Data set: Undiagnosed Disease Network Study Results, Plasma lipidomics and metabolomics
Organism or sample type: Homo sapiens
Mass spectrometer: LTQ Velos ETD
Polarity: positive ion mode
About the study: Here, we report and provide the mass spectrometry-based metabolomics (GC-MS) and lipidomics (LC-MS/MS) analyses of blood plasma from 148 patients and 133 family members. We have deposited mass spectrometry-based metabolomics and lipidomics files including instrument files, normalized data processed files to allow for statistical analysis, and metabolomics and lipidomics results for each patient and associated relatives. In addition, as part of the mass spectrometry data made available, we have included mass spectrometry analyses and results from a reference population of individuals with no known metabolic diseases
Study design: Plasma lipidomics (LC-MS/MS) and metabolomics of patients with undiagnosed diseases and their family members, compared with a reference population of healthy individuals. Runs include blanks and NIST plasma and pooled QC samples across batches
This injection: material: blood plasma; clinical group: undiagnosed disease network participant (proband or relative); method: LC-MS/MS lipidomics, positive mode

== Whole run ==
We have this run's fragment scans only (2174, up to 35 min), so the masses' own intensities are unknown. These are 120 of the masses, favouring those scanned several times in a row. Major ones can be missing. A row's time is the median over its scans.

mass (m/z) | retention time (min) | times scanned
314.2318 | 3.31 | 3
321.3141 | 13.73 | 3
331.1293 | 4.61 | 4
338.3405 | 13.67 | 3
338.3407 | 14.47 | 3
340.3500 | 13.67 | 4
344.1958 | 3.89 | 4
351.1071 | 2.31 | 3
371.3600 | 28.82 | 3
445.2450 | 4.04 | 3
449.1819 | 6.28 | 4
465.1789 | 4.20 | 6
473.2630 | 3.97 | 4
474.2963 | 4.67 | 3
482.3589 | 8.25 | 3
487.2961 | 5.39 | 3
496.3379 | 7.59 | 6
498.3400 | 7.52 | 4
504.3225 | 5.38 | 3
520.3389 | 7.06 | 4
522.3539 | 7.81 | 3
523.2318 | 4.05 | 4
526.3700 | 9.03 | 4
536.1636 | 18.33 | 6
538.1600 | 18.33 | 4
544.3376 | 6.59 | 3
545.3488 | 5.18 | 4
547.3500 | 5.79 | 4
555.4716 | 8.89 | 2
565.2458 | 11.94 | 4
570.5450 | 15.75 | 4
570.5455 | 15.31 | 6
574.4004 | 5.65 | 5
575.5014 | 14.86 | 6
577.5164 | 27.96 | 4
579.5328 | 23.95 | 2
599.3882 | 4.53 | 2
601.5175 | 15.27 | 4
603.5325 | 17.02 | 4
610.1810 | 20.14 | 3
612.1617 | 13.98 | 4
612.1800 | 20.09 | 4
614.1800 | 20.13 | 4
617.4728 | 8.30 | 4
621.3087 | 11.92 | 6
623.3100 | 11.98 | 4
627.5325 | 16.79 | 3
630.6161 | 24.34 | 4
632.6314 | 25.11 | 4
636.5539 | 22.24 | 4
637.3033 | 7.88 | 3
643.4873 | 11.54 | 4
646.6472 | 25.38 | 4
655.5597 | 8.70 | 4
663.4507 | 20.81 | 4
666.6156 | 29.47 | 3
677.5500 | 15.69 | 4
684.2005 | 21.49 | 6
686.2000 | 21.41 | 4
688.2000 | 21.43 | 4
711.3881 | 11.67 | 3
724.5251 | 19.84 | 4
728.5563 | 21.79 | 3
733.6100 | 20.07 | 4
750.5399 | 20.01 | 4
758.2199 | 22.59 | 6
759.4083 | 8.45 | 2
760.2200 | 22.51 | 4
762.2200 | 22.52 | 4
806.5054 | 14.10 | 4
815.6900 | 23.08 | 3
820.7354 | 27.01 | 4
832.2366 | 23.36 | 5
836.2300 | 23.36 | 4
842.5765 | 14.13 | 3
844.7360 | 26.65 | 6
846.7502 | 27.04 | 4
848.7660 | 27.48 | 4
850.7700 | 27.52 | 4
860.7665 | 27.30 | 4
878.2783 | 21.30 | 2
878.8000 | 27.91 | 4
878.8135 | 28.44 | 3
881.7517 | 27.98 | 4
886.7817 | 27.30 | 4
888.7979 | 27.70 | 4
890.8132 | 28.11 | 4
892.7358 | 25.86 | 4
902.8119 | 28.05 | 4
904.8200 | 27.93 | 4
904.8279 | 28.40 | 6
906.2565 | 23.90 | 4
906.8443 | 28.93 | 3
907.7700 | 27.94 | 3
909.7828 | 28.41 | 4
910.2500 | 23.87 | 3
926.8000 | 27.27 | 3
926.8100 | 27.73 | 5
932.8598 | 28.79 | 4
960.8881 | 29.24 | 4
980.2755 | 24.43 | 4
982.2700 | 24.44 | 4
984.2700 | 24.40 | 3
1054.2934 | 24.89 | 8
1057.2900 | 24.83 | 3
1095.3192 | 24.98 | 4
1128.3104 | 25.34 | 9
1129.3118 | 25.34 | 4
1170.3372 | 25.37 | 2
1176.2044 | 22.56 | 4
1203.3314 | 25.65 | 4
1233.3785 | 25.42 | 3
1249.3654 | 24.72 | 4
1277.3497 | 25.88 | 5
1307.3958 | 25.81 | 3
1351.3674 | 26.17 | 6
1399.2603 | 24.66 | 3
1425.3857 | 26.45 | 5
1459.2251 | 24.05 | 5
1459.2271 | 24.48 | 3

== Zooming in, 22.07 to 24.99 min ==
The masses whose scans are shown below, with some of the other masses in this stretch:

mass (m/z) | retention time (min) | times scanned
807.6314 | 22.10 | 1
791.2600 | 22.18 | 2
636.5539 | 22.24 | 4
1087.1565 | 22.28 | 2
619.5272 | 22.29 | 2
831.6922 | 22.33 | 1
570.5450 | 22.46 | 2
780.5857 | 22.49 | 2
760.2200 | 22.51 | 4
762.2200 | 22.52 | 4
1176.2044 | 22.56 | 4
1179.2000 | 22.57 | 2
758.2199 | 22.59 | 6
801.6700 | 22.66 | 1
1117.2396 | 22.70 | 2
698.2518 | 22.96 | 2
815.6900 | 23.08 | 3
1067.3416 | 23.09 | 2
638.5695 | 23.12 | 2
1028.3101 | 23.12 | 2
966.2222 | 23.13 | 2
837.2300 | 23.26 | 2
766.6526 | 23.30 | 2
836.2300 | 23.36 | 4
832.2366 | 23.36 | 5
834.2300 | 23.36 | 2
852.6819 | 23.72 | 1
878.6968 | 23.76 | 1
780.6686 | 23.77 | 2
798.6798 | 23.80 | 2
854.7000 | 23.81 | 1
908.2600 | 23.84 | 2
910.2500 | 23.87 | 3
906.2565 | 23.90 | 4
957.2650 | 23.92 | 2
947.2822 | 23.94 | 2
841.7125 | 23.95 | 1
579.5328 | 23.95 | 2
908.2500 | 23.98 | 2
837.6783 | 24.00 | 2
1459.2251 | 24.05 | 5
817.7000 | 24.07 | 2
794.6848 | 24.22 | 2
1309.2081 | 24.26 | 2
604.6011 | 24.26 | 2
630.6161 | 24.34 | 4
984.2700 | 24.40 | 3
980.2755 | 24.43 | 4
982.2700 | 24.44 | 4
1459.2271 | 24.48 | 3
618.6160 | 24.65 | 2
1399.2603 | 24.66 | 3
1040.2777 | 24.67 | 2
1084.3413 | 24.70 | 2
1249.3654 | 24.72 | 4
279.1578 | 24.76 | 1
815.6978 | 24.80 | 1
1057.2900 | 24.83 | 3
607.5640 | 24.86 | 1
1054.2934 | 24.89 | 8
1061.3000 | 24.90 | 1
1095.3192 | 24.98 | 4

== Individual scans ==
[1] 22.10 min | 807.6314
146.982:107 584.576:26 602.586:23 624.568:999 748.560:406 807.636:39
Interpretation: A weak lead: SM 40:2;O2, C45H89N2O6P, [M+Na]+. (p = 0.51).
Annotated peaks:
- 807.636 C45H89N2NaO6P+ precursor
- 748.560 C42H80NNaO6P+
- 146.982 C2H5NaO4P+

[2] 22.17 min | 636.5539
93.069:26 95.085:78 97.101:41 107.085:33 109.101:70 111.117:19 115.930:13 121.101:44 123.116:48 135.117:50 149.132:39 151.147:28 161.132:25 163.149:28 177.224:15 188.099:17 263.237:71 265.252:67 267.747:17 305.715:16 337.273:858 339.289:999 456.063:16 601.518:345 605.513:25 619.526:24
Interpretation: DG 18:1_18:2, C39H70O5, [M+NH4]+; diacylglycerol by its class-specific fragments.
Annotated peaks:
- 601.518 C39H69O4+
- 339.289 C21H39O3+
- 337.273 C21H37O3+
- 265.252 C18H33O+
- 263.237 C18H31O+
- 135.117 C10H15+
- 123.116 C9H15+
- 121.101 C9H13+
- 109.101 C8H13+
- 97.101 C7H13+
- 95.085 C7H11+

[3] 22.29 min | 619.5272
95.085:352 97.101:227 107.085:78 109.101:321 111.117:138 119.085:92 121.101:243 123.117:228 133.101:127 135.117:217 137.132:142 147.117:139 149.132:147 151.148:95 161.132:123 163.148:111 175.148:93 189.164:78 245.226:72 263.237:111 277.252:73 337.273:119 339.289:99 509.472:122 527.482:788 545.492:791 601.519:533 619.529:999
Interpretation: Comes out with scan 2, and the two masses fit one molecule, C39H70O5, as [M+NH4]+ there and [M+H]+ here. The ion is then C39H71O5+.
Annotated peaks:
- 619.529 C39H71O5+ precursor
- 601.519 C39H69O4+
- 545.492 C36H65O3+
- 527.482 C36H63O2+
- 509.472 C36H61O+
- 339.289 C21H39O3+
- 337.273 C21H37O3+
- 277.252 C19H33O+
- 263.237 C18H31O+
- 245.226 C18H29+
- 189.164 C14H21+
- 175.148 C13H19+
- 163.148 C12H19+
- 161.132 C12H17+
- 151.148 C11H19+
- 149.132 C11H17+
- 147.117 C11H15+
- 137.132 C10H17+
- 135.117 C10H15+
- 133.101 C10H13+
- 123.117 C9H15+
- 121.101 C9H13+
- 119.085 C9H11+
- 111.117 C8H15+
- 109.101 C8H13+
- 107.085 C8H11+
- 97.101 C7H13+
- 95.085 C7H11+

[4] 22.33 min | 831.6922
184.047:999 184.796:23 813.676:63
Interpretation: Likely formula C47H95N2O7P ([M+H]+, ion C47H96N2O7P+). This scan alone may not settle the call. (p = 0.78).
Annotated peaks:
- 184.047 C7H8N2O4+•

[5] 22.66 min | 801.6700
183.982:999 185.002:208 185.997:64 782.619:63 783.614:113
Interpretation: Best ion formula, uncertain: C46H92N2O6P+. The selected precursor is its M+2 isotope peak.

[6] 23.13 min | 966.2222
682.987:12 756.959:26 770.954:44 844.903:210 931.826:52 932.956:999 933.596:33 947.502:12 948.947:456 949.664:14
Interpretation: Reads as siloxane background ion. This scan alone may not settle the call. (p = 0.93)

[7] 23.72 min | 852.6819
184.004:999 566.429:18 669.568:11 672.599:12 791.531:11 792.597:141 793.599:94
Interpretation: Best ion formula, uncertain: C50H95NO7P+. This scan alone may not settle the call.

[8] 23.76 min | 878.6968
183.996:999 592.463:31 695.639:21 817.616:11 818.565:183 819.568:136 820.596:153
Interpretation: Best ion formula, uncertain: C52H97NO7P+. This scan alone may not settle the call.

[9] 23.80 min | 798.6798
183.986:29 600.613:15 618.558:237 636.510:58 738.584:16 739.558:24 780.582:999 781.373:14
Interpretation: Composition C47H92NO8+; not identified further. This scan alone may not settle the call. Some main peaks are unassigned, so the spectrum may be mixed.

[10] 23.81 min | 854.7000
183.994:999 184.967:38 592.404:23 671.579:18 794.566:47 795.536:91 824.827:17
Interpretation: Best ion formula, uncertain: C50H97NO7P+. This scan alone may not settle the call. (p = 0.51)

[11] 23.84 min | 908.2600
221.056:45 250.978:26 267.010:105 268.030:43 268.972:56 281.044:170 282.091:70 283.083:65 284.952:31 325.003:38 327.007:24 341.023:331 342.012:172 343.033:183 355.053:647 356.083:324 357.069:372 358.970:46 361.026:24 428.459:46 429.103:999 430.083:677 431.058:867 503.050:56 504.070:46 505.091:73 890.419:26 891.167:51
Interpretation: Reads as siloxane background ion. This scan alone may not settle the call. (p = 0.93)

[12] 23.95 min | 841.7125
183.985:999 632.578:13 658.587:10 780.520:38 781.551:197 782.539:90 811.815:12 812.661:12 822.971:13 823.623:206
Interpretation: Composition C49H98N2O6P+; not identified further. This scan alone may not settle the call. Some main peaks are unassigned, so the spectrum may be mixed.

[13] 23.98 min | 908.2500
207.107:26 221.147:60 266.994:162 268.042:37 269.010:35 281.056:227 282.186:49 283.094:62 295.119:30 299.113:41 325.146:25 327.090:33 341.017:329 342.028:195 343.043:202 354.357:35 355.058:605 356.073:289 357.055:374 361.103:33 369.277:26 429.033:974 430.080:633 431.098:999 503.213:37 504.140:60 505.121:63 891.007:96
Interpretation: Reads as siloxane background ion. This scan alone may not settle the call. (p = 0.93)

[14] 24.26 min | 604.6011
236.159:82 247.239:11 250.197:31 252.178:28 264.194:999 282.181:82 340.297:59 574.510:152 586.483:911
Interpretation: Composition C40H78NO2+; not identified further. This scan alone may not settle the call. Some main peaks are unassigned, so the spectrum may be mixed.

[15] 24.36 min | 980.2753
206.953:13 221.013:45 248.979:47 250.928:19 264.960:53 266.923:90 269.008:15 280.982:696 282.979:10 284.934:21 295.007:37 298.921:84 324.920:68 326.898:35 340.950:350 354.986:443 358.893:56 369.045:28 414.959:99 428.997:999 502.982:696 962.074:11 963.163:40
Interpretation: Reads as siloxane background ion. This scan alone may not settle the call. (p = 0.93)

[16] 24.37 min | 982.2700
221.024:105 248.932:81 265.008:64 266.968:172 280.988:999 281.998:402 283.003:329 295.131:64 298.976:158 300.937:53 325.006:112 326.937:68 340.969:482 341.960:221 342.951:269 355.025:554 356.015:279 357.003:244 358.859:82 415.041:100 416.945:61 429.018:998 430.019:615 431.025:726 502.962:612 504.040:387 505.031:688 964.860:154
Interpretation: Reads as siloxane background ion. This scan alone may not settle the call. (p = 0.93)

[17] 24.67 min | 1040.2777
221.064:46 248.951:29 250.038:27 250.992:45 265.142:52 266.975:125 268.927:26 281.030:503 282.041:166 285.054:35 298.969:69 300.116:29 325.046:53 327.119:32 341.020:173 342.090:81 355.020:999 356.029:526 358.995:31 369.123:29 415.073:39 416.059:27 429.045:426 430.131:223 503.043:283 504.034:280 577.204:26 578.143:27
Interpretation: Reads as siloxane background ion. This scan alone may not settle the call. (p = 0.93)

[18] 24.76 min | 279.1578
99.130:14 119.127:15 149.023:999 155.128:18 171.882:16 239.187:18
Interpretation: Likely formula C16H22O4 ([M+H]+, ion C16H23O4+). (p = 0.90). Likely class: Benzene and substituted derivatives.
Annotated peaks:
- 149.023 C8H5O3+
Ranked candidates for C16H22O4 [M+H]+:
- Dibutyl phthalate, CCCCOC(=O)c1ccccc1C(=O)OCCCC (29%)
- Diisobutyl phthalate, CC(C)COC(=O)c1ccccc1C(=O)OCC(C)C (7%)
- Octyl hydrogen phthalate, CCCCCCCCOC(=O)c1ccccc1C(=O)O (7%)
- something else (57%)

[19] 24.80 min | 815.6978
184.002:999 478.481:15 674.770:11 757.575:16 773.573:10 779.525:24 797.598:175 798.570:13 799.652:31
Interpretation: Best ion formula, uncertain: C47H96N2O6P+.

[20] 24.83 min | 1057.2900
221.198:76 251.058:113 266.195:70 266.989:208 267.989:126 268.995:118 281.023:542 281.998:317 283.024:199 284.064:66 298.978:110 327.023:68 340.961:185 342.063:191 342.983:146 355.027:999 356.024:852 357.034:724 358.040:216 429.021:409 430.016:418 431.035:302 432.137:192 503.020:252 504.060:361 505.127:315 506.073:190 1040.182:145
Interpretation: Reads as siloxane background ion. This scan alone may not settle the call. (p = 0.93)

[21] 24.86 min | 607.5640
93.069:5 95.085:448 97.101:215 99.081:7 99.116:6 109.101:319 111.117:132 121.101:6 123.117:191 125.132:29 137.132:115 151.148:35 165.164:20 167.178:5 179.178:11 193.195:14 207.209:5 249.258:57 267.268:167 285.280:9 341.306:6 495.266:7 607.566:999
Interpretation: Composition C39H75O4+; not identified further. (p = 1.00). Likely class: Glycerolipids.
Annotated peaks:
- 607.566 C39H75O4+ precursor
- 267.268 C18H35O+
- 249.258 C18H33+
- 165.164 C12H21+
- 151.148 C11H19+
- 137.132 C10H17+
- 125.132 C9H17+
- 123.117 C9H15+
- 111.117 C8H15+
- 109.101 C8H13+
- 97.101 C7H13+
- 95.085 C7H11+

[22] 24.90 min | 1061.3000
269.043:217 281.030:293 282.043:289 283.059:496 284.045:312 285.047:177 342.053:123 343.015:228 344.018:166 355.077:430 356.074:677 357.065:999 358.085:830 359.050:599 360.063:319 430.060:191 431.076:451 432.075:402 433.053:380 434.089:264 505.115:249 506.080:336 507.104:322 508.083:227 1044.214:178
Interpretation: Reads as siloxane background ion. This scan alone may not settle the call. (p = 0.92)

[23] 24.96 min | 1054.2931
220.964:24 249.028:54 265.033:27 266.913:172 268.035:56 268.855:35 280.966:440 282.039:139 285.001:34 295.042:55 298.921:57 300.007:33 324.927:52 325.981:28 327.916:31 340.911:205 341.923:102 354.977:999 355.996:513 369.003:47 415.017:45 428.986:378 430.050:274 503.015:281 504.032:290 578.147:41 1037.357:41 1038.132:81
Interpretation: Reads as siloxane background ion. This scan alone may not settle the call. (p = 0.93)

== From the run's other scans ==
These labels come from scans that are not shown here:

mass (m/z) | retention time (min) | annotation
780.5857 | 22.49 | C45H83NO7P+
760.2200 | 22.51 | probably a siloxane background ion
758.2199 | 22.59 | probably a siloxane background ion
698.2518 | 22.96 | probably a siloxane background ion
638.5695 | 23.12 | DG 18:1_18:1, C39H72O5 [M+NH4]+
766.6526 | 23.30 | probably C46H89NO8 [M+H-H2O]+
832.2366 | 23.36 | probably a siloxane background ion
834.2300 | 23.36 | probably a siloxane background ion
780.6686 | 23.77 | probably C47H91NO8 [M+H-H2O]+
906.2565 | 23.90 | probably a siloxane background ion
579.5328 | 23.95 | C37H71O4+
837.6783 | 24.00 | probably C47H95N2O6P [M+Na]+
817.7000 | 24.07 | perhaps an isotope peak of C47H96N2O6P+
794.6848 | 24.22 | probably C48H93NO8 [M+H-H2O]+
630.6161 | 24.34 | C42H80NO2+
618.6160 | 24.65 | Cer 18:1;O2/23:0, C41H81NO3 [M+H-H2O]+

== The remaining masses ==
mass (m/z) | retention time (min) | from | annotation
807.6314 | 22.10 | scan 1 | tentatively SM 40:2;O2, C45H89N2O6P [M+Na]+
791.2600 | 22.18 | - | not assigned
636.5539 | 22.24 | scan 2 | DG 18:1_18:2, C39H70O5 [M+NH4]+
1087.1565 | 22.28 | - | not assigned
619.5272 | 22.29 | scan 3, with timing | probably [M+H]+ of the molecule that gives 636.5539 (DG 18:1_18:2)
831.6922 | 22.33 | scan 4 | probably C47H95N2O7P [M+H]+
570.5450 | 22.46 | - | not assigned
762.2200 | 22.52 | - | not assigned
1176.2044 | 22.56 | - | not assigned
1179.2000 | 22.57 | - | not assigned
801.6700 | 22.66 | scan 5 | perhaps an isotope peak of C46H92N2O6P+
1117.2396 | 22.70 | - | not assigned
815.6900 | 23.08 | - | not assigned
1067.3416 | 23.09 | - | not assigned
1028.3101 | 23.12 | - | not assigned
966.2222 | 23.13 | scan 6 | probably a siloxane background ion
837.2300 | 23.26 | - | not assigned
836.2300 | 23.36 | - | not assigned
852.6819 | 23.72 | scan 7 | tentatively C50H95NO7P+
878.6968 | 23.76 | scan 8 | tentatively C52H97NO7P+
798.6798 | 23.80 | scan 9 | probably C47H92NO8+ (the spectrum may be mixed)
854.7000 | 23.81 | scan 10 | tentatively C50H97NO7P+
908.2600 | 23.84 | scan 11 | probably a siloxane background ion
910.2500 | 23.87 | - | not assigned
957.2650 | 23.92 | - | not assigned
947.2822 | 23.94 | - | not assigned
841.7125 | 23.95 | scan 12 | probably C49H98N2O6P+ (the spectrum may be mixed)
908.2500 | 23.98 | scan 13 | probably a siloxane background ion
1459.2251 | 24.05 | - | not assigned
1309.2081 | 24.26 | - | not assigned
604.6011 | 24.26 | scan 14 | probably C40H78NO2+ (the spectrum may be mixed)
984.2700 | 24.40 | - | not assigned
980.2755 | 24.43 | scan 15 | probably a siloxane background ion
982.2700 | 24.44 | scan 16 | probably a siloxane background ion
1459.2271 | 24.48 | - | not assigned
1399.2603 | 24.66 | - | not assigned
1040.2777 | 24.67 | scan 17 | probably a siloxane background ion
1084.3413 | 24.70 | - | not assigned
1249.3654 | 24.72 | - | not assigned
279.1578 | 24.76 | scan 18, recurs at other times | probably C16H22O4 [M+H]+ (perhaps background, or a peak's tail)
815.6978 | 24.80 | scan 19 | tentatively C47H96N2O6P+
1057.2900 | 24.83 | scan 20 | probably a siloxane background ion
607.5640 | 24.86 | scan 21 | C39H75O4+
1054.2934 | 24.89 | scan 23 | probably a siloxane background ion
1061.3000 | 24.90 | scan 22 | probably a siloxane background ion
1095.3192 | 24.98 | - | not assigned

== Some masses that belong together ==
- At 22.24 min, 2 masses probably come from one molecule, DG 18:1_18:2 (C39H70O5): 636.5539 [M+NH4]+ and 619.5272 [M+H]+.